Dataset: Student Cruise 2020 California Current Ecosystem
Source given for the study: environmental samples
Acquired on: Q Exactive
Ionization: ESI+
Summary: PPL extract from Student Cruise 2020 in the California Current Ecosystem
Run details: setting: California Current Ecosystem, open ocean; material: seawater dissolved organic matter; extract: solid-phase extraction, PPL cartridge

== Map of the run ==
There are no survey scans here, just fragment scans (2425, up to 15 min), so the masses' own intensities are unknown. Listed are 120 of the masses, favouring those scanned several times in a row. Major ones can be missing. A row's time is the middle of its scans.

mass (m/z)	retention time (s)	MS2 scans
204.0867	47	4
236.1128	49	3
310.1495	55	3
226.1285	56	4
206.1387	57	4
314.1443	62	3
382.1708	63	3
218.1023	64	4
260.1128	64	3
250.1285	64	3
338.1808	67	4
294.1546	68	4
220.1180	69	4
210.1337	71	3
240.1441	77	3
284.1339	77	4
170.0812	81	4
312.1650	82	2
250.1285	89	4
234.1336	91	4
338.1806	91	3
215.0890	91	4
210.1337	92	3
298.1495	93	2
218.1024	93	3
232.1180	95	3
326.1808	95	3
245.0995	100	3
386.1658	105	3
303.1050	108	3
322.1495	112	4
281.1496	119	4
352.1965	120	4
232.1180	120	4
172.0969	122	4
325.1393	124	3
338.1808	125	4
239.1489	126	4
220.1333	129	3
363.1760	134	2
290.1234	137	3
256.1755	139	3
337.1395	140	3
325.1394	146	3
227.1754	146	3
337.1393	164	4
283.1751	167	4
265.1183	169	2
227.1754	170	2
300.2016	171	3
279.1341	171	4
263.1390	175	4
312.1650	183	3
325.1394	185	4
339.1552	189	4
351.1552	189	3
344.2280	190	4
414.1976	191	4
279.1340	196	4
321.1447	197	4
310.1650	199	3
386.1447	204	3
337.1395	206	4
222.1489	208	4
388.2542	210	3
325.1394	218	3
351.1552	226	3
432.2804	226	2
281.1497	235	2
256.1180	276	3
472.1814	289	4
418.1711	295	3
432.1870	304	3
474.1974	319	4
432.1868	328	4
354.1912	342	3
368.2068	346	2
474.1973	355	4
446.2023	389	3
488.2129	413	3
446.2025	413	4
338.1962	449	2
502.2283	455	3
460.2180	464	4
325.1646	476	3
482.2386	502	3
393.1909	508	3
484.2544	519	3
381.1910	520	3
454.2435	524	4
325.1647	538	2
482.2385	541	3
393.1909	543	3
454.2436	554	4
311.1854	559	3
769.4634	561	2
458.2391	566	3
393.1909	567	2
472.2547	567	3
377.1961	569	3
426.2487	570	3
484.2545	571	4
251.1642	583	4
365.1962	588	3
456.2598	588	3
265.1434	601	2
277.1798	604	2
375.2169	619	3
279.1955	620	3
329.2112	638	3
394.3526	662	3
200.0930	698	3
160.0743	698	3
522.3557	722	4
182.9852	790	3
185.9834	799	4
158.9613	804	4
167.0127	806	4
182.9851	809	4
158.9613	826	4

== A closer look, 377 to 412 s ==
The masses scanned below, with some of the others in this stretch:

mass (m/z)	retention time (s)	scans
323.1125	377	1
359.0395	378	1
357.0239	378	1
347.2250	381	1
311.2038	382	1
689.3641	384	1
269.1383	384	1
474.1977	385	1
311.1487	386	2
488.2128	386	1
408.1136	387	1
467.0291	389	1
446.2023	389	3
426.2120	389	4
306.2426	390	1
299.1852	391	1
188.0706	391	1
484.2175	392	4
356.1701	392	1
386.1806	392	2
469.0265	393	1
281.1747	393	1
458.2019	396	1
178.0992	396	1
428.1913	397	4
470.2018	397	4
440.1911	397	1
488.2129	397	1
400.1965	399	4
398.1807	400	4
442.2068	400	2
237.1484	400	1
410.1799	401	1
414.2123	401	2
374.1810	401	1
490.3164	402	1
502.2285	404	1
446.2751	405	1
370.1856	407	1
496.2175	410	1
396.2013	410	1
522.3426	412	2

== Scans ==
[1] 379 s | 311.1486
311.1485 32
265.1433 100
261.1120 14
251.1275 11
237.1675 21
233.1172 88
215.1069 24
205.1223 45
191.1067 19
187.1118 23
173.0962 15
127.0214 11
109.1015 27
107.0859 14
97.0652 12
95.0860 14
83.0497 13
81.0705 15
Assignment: C16H23O6+; most likely C16H22O6 as [M+H]+. No structure assigned.
Annotated peaks: 81.0705: C6H9+ | 83.0497: C5H7O+ | 95.0860: C7H11+ | 97.0652: C6H9O+ | 107.0859: C8H11+ | 109.1015: C8H13+ | 173.0962: C12H13O+ loss of C4H10O5 | 187.1118: C13H15O+ loss of C3H8O5 | 191.1067: C12H15O2+ loss of C4H8O4 | 205.1223: C13H17O2+ loss of C3H6O4 | 215.1069: C14H15O2+ | 233.1172: C14H17O3+ loss of C2H6O3 | 251.1275: C14H19O4+ loss of C2H4O2 | 261.1120: C15H17O4+ | 265.1433: C15H21O4+ loss of CH2O2 | 311.1485: C16H23O6+ (precursor)

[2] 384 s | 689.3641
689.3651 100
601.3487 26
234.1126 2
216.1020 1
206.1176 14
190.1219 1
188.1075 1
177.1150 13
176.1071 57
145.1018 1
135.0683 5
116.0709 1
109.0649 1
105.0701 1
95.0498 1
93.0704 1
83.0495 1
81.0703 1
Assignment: Ranked ion formulas (unconfirmed): C36H53N2O11+, score 0.26. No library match.

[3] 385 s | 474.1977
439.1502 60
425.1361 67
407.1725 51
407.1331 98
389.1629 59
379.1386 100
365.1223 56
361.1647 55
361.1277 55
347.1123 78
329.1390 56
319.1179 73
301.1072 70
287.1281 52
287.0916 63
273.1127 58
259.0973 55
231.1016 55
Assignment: C21H32NO11+; most likely C21H28O11 as [M+NH4]+. No structure assigned.
Annotated peaks: 231.1016: C14H15O3+ | 259.0973: C15H15O4+ | 329.1390: C19H21O5+ | 347.1123: C18H19O7+ | 361.1277: C19H21O7+ | 361.1647: C20H25O6+ | 365.1223: C18H21O8+ | 379.1386: C19H23O8+ | 407.1331: C20H23O9+

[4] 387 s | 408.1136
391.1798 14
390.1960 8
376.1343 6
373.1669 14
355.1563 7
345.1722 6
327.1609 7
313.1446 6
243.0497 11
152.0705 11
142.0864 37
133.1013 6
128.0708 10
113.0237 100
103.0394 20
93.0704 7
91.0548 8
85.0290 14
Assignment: Composition C15H22NO12+; not identified further. This scan alone may not settle the call.
Annotated peaks: 85.0290: C4H5O2+ | 91.0548: C7H7+ | 93.0704: C7H9+ | 103.0394: C4H7O3+ | 113.0237: C5H5O3+ | 133.1013: C10H13+ | 152.0705: C8H10NO2+ | 243.0497: C10H11O7+ loss of C5H11NO5

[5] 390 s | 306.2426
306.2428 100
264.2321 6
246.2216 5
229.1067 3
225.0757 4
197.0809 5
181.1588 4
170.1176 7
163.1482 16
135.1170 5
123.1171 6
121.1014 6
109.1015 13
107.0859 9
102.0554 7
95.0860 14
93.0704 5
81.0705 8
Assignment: Composition C19H32NO2+; not identified further.
Annotated peaks: 81.0705: C6H9+ | 93.0704: C7H9+ | 95.0860: C7H11+ | 102.0554: C4H8NO2+ | 107.0859: C8H11+ loss of C11H21NO2 | 109.1015: C8H13+ loss of C11H19NO2 | 121.1014: C9H13+ loss of C10H19NO2 | 123.1171: C9H15+ loss of C10H17NO2 | 135.1170: C10H15+ loss of C9H17NO2 | 163.1482: C12H19+ loss of C7H13NO2 | 170.1176: C9H16NO2+ loss of C10H16 | 181.1588: C12H21O+ loss of C7H11NO | 246.2216: C17H28N+ loss of C2H4O2 | 264.2321: C17H30NO+ loss of C2H2O | 306.2428: C19H32NO2+ (precursor)

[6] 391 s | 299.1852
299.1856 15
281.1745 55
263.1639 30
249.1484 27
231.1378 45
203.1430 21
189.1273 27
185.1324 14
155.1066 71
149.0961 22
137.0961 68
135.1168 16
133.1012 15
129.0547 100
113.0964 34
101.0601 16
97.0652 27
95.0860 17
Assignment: Composition C16H27O5+; not identified further.
Annotated peaks: 95.0860: C7H11+ | 97.0652: C6H9O+ | 101.0601: C5H9O2+ loss of C11H18O3 | 113.0964: C7H13O+ loss of C9H14O4 | 129.0547: C6H9O3+ loss of C10H18O2 | 133.1012: C10H13+ loss of C6H14O5 | 135.1168: C10H15+ loss of C6H12O5 | 137.0961: C9H13O+ loss of C7H14O4 | 149.0961: C10H13O+ loss of C6H14O4 | 155.1066: C9H15O2+ loss of C7H12O3 | 185.1324: C14H17+ | 189.1273: C13H17O+ | 203.1430: C14H19O+ | 231.1378: C15H19O2+ | 249.1484: C15H21O3+ | 263.1639: C16H23O3+ loss of 2 H2O | 281.1745: C16H25O4+ loss of H2O | 299.1856: C16H27O5+ (precursor)

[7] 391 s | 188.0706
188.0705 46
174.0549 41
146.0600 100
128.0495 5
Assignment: Composition C11H10NO2+; not identified further.
Annotated peaks: 128.0495: C9H6N+ loss of C2H4O2 | 146.0600: C9H8NO+ loss of C2H2O | 174.0549: C10H8NO2+ loss of CH2 | 188.0705: C11H10NO2+ (precursor)

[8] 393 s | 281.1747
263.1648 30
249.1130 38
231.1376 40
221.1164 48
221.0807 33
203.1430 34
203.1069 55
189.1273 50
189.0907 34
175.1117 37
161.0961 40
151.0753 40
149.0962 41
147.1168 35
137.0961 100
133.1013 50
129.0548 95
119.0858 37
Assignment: Composition C16H25O4+; not identified further.
Annotated peaks: 119.0858: C9H11+ loss of C7H14O4 | 129.0548: C6H9O3+ loss of C10H16O | 133.1013: C10H13+ loss of C6H12O4 | 137.0961: C9H13O+ loss of C7H12O3 | 147.1168: C11H15+ loss of C5H10O4 | 149.0962: C10H13O+ loss of C6H12O3 | 151.0753: C9H11O2+ loss of C7H14O2 | 161.0961: C11H13O+ loss of C5H12O3 | 175.1117: C12H15O+ loss of C4H10O3 | 189.1273: C13H17O+ loss of C3H8O3 | 203.1069: C13H15O2+ | 203.1430: C14H19O+ loss of C2H6O3 | 231.1376: C15H19O2+ | 263.1648: C16H23O3+ loss of H2O

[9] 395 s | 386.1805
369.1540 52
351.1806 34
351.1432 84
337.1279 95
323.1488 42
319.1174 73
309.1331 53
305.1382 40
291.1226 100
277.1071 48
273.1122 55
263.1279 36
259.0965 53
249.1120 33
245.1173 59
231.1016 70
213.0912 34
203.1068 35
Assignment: C18H28NO8+; most likely C18H24O8 as [M+NH4]+. No structure assigned.
Annotated peaks: 203.1068: C13H15O2+ loss of C5H13NO6 | 245.1173: C15H17O3+ | 249.1120: C14H17O4+ loss of C4H11NO4 | 259.0965: C15H15O4+ | 263.1279: C15H19O4+ loss of C3H9NO4 | 273.1122: C16H17O4+ | 277.1071: C15H17O5+ | 291.1226: C16H19O5+ | 305.1382: C17H21O5+ | 309.1331: C16H21O6+ loss of C2H7NO2 | 319.1174: C17H19O6+ | 323.1488: C17H23O6+ loss of CH5NO2 | 337.1279: C17H21O7+ | 351.1432: C18H23O7+ loss of H2O + NH3 | 369.1540: C18H25O8+ loss of NH3

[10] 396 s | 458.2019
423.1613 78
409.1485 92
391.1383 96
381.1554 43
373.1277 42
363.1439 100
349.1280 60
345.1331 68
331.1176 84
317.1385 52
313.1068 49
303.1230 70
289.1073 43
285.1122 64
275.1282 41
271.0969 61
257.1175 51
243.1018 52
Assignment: C21H32NO10+; most likely C21H28O10 as [M+NH4]+. No structure assigned.
Annotated peaks: 243.1018: C15H15O3+ | 275.1282: C16H19O4+ loss of C5H13NO6 | 313.1068: C18H17O5+ | 317.1385: C18H21O5+ | 331.1176: C18H19O6+ | 345.1331: C19H21O6+ | 349.1280: C18H21O7+ | 363.1439: C19H23O7+ | 373.1277: C20H21O7+ | 381.1554: C19H25O8+ loss of C2H7NO2 | 391.1383: C20H23O8+ | 409.1485: C20H25O9+

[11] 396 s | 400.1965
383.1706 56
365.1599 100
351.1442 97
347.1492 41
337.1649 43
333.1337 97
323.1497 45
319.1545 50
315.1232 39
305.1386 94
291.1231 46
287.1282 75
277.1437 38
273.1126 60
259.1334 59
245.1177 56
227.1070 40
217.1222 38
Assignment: C19H30NO8+; most likely C19H26O8 as [M+NH4]+. No structure assigned.
Annotated peaks: 217.1222: C14H17O2+ loss of C5H13NO6 | 259.1334: C16H19O3+ | 273.1126: C16H17O4+ | 277.1437: C16H21O4+ loss of C3H9NO4 | 287.1282: C17H19O4+ | 291.1231: C16H19O5+ | 305.1386: C17H21O5+ | 315.1232: C18H19O5+ | 319.1545: C18H23O5+ | 323.1497: C17H23O6+ loss of C2H7NO2 | 333.1337: C18H21O6+ | 337.1649: C18H25O6+ loss of CH5NO2 | 347.1492: C19H23O6+ loss of 2 H2O + NH3 | 351.1442: C18H23O7+ | 365.1599: C19H25O7+ loss of H2O + NH3 | 383.1706: C19H27O8+ loss of NH3

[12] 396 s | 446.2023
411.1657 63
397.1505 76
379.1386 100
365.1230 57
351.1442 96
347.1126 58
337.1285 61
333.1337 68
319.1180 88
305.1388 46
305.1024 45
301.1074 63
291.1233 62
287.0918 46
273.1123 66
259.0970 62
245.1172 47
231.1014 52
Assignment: C20H32NO10+; most likely C20H28O10 as [M+NH4]+. No structure assigned.
Annotated peaks: 231.1014: C14H15O3+ | 245.1172: C15H17O3+ | 301.1074: C17H17O5+ | 305.1388: C17H21O5+ | 319.1180: C17H19O6+ | 333.1337: C18H21O6+ | 337.1285: C17H21O7+ | 347.1126: C18H19O7+ | 351.1442: C18H23O7+ | 365.1230: C18H21O8+ | 379.1386: C19H23O8+ | 397.1505: C19H25O9+ | 411.1657: C20H27O9+ loss of H2O + NH3

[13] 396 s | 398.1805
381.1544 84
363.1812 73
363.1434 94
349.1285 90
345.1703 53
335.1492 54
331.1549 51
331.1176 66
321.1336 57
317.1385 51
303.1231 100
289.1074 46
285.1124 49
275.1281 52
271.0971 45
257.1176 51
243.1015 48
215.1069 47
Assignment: C19H28NO8+; most likely C19H24O8 as [M+NH4]+. No structure assigned.
Annotated peaks: 215.1069: C14H15O2+ loss of C5H13NO6 | 257.1176: C16H17O3+ | 271.0971: C16H15O4+ | 275.1281: C16H19O4+ loss of C3H9NO4 | 285.1124: C17H17O4+ | 289.1074: C16H17O5+ | 303.1231: C17H19O5+ | 317.1385: C18H21O5+ | 321.1336: C17H21O6+ loss of C2H7NO2 | 331.1176: C18H19O6+ | 335.1492: C18H23O6+ loss of CH5NO2 | 349.1285: C18H21O7+ | 363.1434: C19H23O7+ loss of H2O + NH3 | 381.1544: C19H25O8+ loss of NH3

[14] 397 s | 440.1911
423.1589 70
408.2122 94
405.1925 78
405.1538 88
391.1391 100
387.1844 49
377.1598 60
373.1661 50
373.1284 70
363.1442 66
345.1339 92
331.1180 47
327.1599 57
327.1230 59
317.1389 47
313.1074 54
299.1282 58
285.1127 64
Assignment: Composition C21H30NO9+; not identified further.
Annotated peaks: 299.1282: C18H19O4+ | 313.1074: C18H17O5+ | 317.1389: C18H21O5+ loss of C3H9NO4 | 327.1230: C19H19O5+ | 327.1599: C20H23O4+ | 331.1180: C18H19O6+ | 345.1339: C19H21O6+ | 363.1442: C19H23O7+ loss of C2H7NO2 | 373.1284: C20H21O7+ | 377.1598: C20H25O7+ loss of CH5NO2 | 391.1391: C20H23O8+ | 405.1538: C21H25O8+ loss of H2O + NH3

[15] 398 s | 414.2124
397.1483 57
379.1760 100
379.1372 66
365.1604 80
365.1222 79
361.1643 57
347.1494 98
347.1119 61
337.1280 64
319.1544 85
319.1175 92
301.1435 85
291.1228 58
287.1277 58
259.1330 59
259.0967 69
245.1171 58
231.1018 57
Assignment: C20H32NO8+; most likely C20H28O8 as [M+NH4]+. No structure assigned.
Annotated peaks: 287.1277: C17H19O4+ | 301.1435: C18H21O4+ | 319.1175: C17H19O6+ | 319.1544: C18H23O5+ | 337.1280: C17H21O7+ | 347.1494: C19H23O6+ | 361.1643: C20H25O6+ loss of 2 H2O + NH3 | 365.1604: C19H25O7+ | 379.1760: C20H27O7+ loss of H2O + NH3

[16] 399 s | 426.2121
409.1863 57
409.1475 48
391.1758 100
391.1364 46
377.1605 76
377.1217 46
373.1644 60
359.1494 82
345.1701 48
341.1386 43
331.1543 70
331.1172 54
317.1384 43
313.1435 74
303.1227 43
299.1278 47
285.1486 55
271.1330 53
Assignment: C21H32NO8+; most likely C21H28O8 as [M+NH4]+. No structure assigned.
Annotated peaks: 285.1486: C18H21O3+ | 299.1278: C18H19O4+ | 313.1435: C19H21O4+ | 317.1384: C18H21O5+ | 331.1172: C18H19O6+ | 331.1543: C19H23O5+ | 341.1386: C20H21O5+ | 345.1701: C20H25O5+ | 359.1494: C20H23O6+ | 373.1644: C21H25O6+ loss of 2 H2O + NH3 | 377.1605: C20H25O7+ | 391.1758: C21H27O7+ loss of H2O + NH3 | 409.1863: C21H29O8+ loss of NH3

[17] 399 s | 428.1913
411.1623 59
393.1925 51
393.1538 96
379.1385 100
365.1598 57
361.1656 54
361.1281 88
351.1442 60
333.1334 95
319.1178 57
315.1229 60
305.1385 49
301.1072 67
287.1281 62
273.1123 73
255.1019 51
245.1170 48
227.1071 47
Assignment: C20H30NO9+; most likely C20H26O9 as [M+NH4]+. No structure assigned.
Annotated peaks: 227.1071: C15H15O2+ | 245.1170: C15H17O3+ loss of C5H13NO6 | 287.1281: C17H19O4+ | 301.1072: C17H17O5+ | 305.1385: C17H21O5+ loss of C3H9NO4 | 315.1229: C18H19O5+ | 319.1178: C17H19O6+ | 333.1334: C18H21O6+ | 351.1442: C18H23O7+ loss of C2H7NO2 | 361.1281: C19H21O7+ | 365.1598: C19H25O7+ loss of CH5NO2 | 379.1385: C19H23O8+ | 393.1538: C20H25O8+ loss of H2O + NH3

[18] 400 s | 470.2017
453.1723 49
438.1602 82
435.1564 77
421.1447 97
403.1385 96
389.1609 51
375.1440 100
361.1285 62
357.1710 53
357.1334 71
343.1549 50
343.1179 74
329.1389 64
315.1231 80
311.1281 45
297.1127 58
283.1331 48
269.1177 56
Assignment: Composition C22H32NO10+; not identified further.
Annotated peaks: 311.1281: C19H19O4+ | 329.1389: C19H21O5+ | 343.1179: C19H19O6+ | 343.1549: C20H23O5+ | 357.1334: C20H21O6+ | 357.1710: C21H25O5+ | 361.1285: C19H21O7+ | 375.1440: C20H23O7+ | 389.1609: C21H25O7+ | 403.1385: C21H23O8+

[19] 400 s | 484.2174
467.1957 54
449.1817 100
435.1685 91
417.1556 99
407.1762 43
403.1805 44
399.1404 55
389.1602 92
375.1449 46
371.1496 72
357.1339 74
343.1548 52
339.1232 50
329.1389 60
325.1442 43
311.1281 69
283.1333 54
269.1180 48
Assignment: Composition C23H34NO10+; not identified further.
Annotated peaks: 325.1442: C20H21O4+ | 339.1232: C20H19O5+ | 343.1548: C20H23O5+ | 357.1339: C20H21O6+ | 371.1496: C21H23O6+ | 375.1449: C20H23O7+ | 389.1602: C21H25O7+ | 417.1556: C22H25O8+ | 449.1817: C23H29O9+ loss of H2O + NH3

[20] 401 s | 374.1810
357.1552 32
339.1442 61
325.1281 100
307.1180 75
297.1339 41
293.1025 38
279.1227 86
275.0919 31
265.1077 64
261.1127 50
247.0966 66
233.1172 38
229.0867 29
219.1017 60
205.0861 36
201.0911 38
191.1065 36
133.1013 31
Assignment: C17H28NO8+; most likely C17H24O8 as [M+NH4]+. No structure assigned.
Annotated peaks: 133.1013: C10H13+ | 191.1065: C12H15O2+ loss of C5H13NO6 | 201.0911: C13H13O2+ | 205.0861: C12H13O3+ | 229.0867: C14H13O3+ | 233.1172: C14H17O3+ | 247.0966: C14H15O4+ | 261.1127: C15H17O4+ | 265.1077: C14H17O5+ | 275.0919: C15H15O5+ | 279.1227: C15H19O5+ | 293.1025: C15H17O6+ | 297.1339: C15H21O6+ loss of C2H7NO2 | 307.1180: C16H19O6+ | 325.1281: C16H21O7+ | 339.1442: C17H23O7+ loss of H2O + NH3 | 357.1552: C17H25O8+ loss of NH3

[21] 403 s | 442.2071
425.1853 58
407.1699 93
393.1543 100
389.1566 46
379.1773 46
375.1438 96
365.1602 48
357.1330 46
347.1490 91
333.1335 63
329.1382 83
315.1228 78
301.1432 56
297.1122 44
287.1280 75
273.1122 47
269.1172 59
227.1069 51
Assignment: C21H32NO9+; most likely C21H28O9 as [M+NH4]+. No structure assigned.
Annotated peaks: 227.1069: C15H15O2+ | 297.1122: C18H17O4+ | 301.1432: C18H21O4+ | 315.1228: C18H19O5+ | 329.1382: C19H21O5+ | 333.1335: C18H21O6+ | 347.1490: C19H23O6+ | 357.1330: C20H21O6+ | 365.1602: C19H25O7+ loss of C2H7NO2 | 375.1438: C20H23O7+ | 379.1773: C20H27O7+ loss of CH5NO2 | 393.1543: C20H25O8+ | 407.1699: C21H27O8+ loss of H2O + NH3

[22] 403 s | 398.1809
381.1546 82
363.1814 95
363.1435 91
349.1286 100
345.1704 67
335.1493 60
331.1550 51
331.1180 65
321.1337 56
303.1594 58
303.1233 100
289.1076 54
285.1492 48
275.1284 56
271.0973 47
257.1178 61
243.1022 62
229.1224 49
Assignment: Composition C19H28NO8+; not identified further.
Annotated peaks: 229.1224: C15H17O2+ loss of C4H11NO6 | 257.1178: C16H17O3+ | 271.0973: C16H15O4+ | 275.1284: C16H19O4+ loss of C3H9NO4 | 285.1492: C18H21O3+ | 289.1076: C16H17O5+ | 303.1233: C17H19O5+ | 303.1594: C18H23O4+ loss of CH5NO4 | 321.1337: C17H21O6+ loss of C2H7NO2 | 331.1180: C18H19O6+ | 335.1493: C18H23O6+ loss of CH5NO2 | 349.1286: C18H21O7+ | 363.1435: C19H23O7+ loss of H2O + NH3 | 381.1546: C19H25O8+ loss of NH3

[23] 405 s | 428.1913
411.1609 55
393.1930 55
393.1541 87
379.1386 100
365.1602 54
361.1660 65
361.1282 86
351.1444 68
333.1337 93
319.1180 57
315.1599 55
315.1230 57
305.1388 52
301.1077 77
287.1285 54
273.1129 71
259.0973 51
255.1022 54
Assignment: C20H30NO9+; most likely C20H26O9 as [M+NH4]+. No structure assigned.
Annotated peaks: 287.1285: C17H19O4+ | 301.1077: C17H17O5+ | 305.1388: C17H21O5+ loss of C3H9NO4 | 315.1230: C18H19O5+ | 315.1599: C19H23O4+ | 319.1180: C17H19O6+ | 333.1337: C18H21O6+ | 351.1444: C18H23O7+ loss of C2H7NO2 | 361.1282: C19H21O7+ | 365.1602: C19H25O7+ loss of CH5NO2 | 379.1386: C19H23O8+ | 393.1541: C20H25O8+ loss of H2O + NH3

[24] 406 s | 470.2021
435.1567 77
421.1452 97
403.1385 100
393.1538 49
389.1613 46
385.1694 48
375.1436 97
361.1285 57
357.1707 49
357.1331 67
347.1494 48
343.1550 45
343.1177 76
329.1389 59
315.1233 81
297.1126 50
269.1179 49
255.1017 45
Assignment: Composition C22H32NO10+; not identified further.
Annotated peaks: 255.1017: C16H15O3+ | 329.1389: C19H21O5+ | 343.1177: C19H19O6+ | 343.1550: C20H23O5+ | 347.1494: C19H23O6+ loss of C3H9NO4 | 357.1331: C20H21O6+ | 357.1707: C21H25O5+ | 361.1285: C19H21O7+ | 375.1436: C20H23O7+ | 389.1613: C21H25O7+ | 393.1538: C20H25O8+ loss of C2H7NO2 | 403.1385: C21H23O8+

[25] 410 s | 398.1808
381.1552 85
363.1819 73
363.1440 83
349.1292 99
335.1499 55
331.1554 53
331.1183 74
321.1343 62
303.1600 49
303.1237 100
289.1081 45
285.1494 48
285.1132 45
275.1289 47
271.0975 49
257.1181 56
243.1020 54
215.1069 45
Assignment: Composition C19H28NO8+; not identified further.
Annotated peaks: 215.1069: C14H15O2+ loss of C5H13NO6 | 257.1181: C16H17O3+ | 271.0975: C16H15O4+ | 275.1289: C16H19O4+ loss of C3H9NO4 | 285.1132: C17H17O4+ | 285.1494: C18H21O3+ | 289.1081: C16H17O5+ | 303.1237: C17H19O5+ | 303.1600: C18H23O4+ loss of CH5NO4 | 321.1343: C17H21O6+ loss of C2H7NO2 | 331.1183: C18H19O6+ | 335.1499: C18H23O6+ loss of CH5NO2 | 349.1292: C18H21O7+ | 363.1440: C19H23O7+ loss of H2O + NH3 | 381.1552: C19H25O8+ loss of NH3

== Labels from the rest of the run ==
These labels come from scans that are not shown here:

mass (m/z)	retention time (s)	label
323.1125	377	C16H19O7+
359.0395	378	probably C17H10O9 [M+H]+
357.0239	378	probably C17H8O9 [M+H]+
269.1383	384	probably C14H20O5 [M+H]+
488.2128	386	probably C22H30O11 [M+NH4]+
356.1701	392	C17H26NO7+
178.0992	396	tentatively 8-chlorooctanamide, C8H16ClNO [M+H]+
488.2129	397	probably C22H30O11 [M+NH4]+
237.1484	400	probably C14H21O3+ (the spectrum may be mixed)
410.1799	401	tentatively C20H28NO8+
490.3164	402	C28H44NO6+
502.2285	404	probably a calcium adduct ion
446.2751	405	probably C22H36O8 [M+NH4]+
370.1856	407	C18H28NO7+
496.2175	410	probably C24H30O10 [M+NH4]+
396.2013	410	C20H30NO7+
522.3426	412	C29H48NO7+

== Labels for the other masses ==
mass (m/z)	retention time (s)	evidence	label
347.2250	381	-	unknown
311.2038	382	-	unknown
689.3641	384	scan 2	unknown
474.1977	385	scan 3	probably C21H28O11 [M+NH4]+
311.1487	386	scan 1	probably C16H22O6 [M+H]+
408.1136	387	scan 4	probably C15H22NO12+
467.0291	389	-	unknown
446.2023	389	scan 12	probably C20H28O10 [M+NH4]+
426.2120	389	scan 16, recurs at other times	probably C21H28O8 [M+NH4]+ (perhaps background, or a peak's tail)
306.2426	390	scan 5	C19H32NO2+
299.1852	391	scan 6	C16H27O5+
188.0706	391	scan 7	C11H10NO2+
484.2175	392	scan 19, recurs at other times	C23H34NO10+ (perhaps background, or a peak's tail)
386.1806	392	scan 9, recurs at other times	probably C18H24O8 [M+NH4]+ (perhaps background, or a peak's tail)
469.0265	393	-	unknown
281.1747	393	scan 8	C16H25O4+
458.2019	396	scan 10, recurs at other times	probably C21H28O10 [M+NH4]+ (perhaps background, or a peak's tail)
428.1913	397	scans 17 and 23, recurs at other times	probably C20H26O9 [M+NH4]+ (perhaps background, or a peak's tail)
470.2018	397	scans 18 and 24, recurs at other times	C22H32NO10+ (perhaps background, or a peak's tail)
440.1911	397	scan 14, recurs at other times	C21H30NO9+ (perhaps background, or a peak's tail)
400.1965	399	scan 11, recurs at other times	probably C19H26O8 [M+NH4]+ (perhaps background, or a peak's tail)
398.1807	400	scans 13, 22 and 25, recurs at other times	probably C19H24O8 [M+NH4]+ (perhaps background, or a peak's tail)
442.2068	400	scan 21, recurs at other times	probably C21H28O9 [M+NH4]+ (perhaps background, or a peak's tail)
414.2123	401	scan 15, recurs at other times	probably C20H28O8 [M+NH4]+ (perhaps background, or a peak's tail)
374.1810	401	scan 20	probably C17H24O8 [M+NH4]+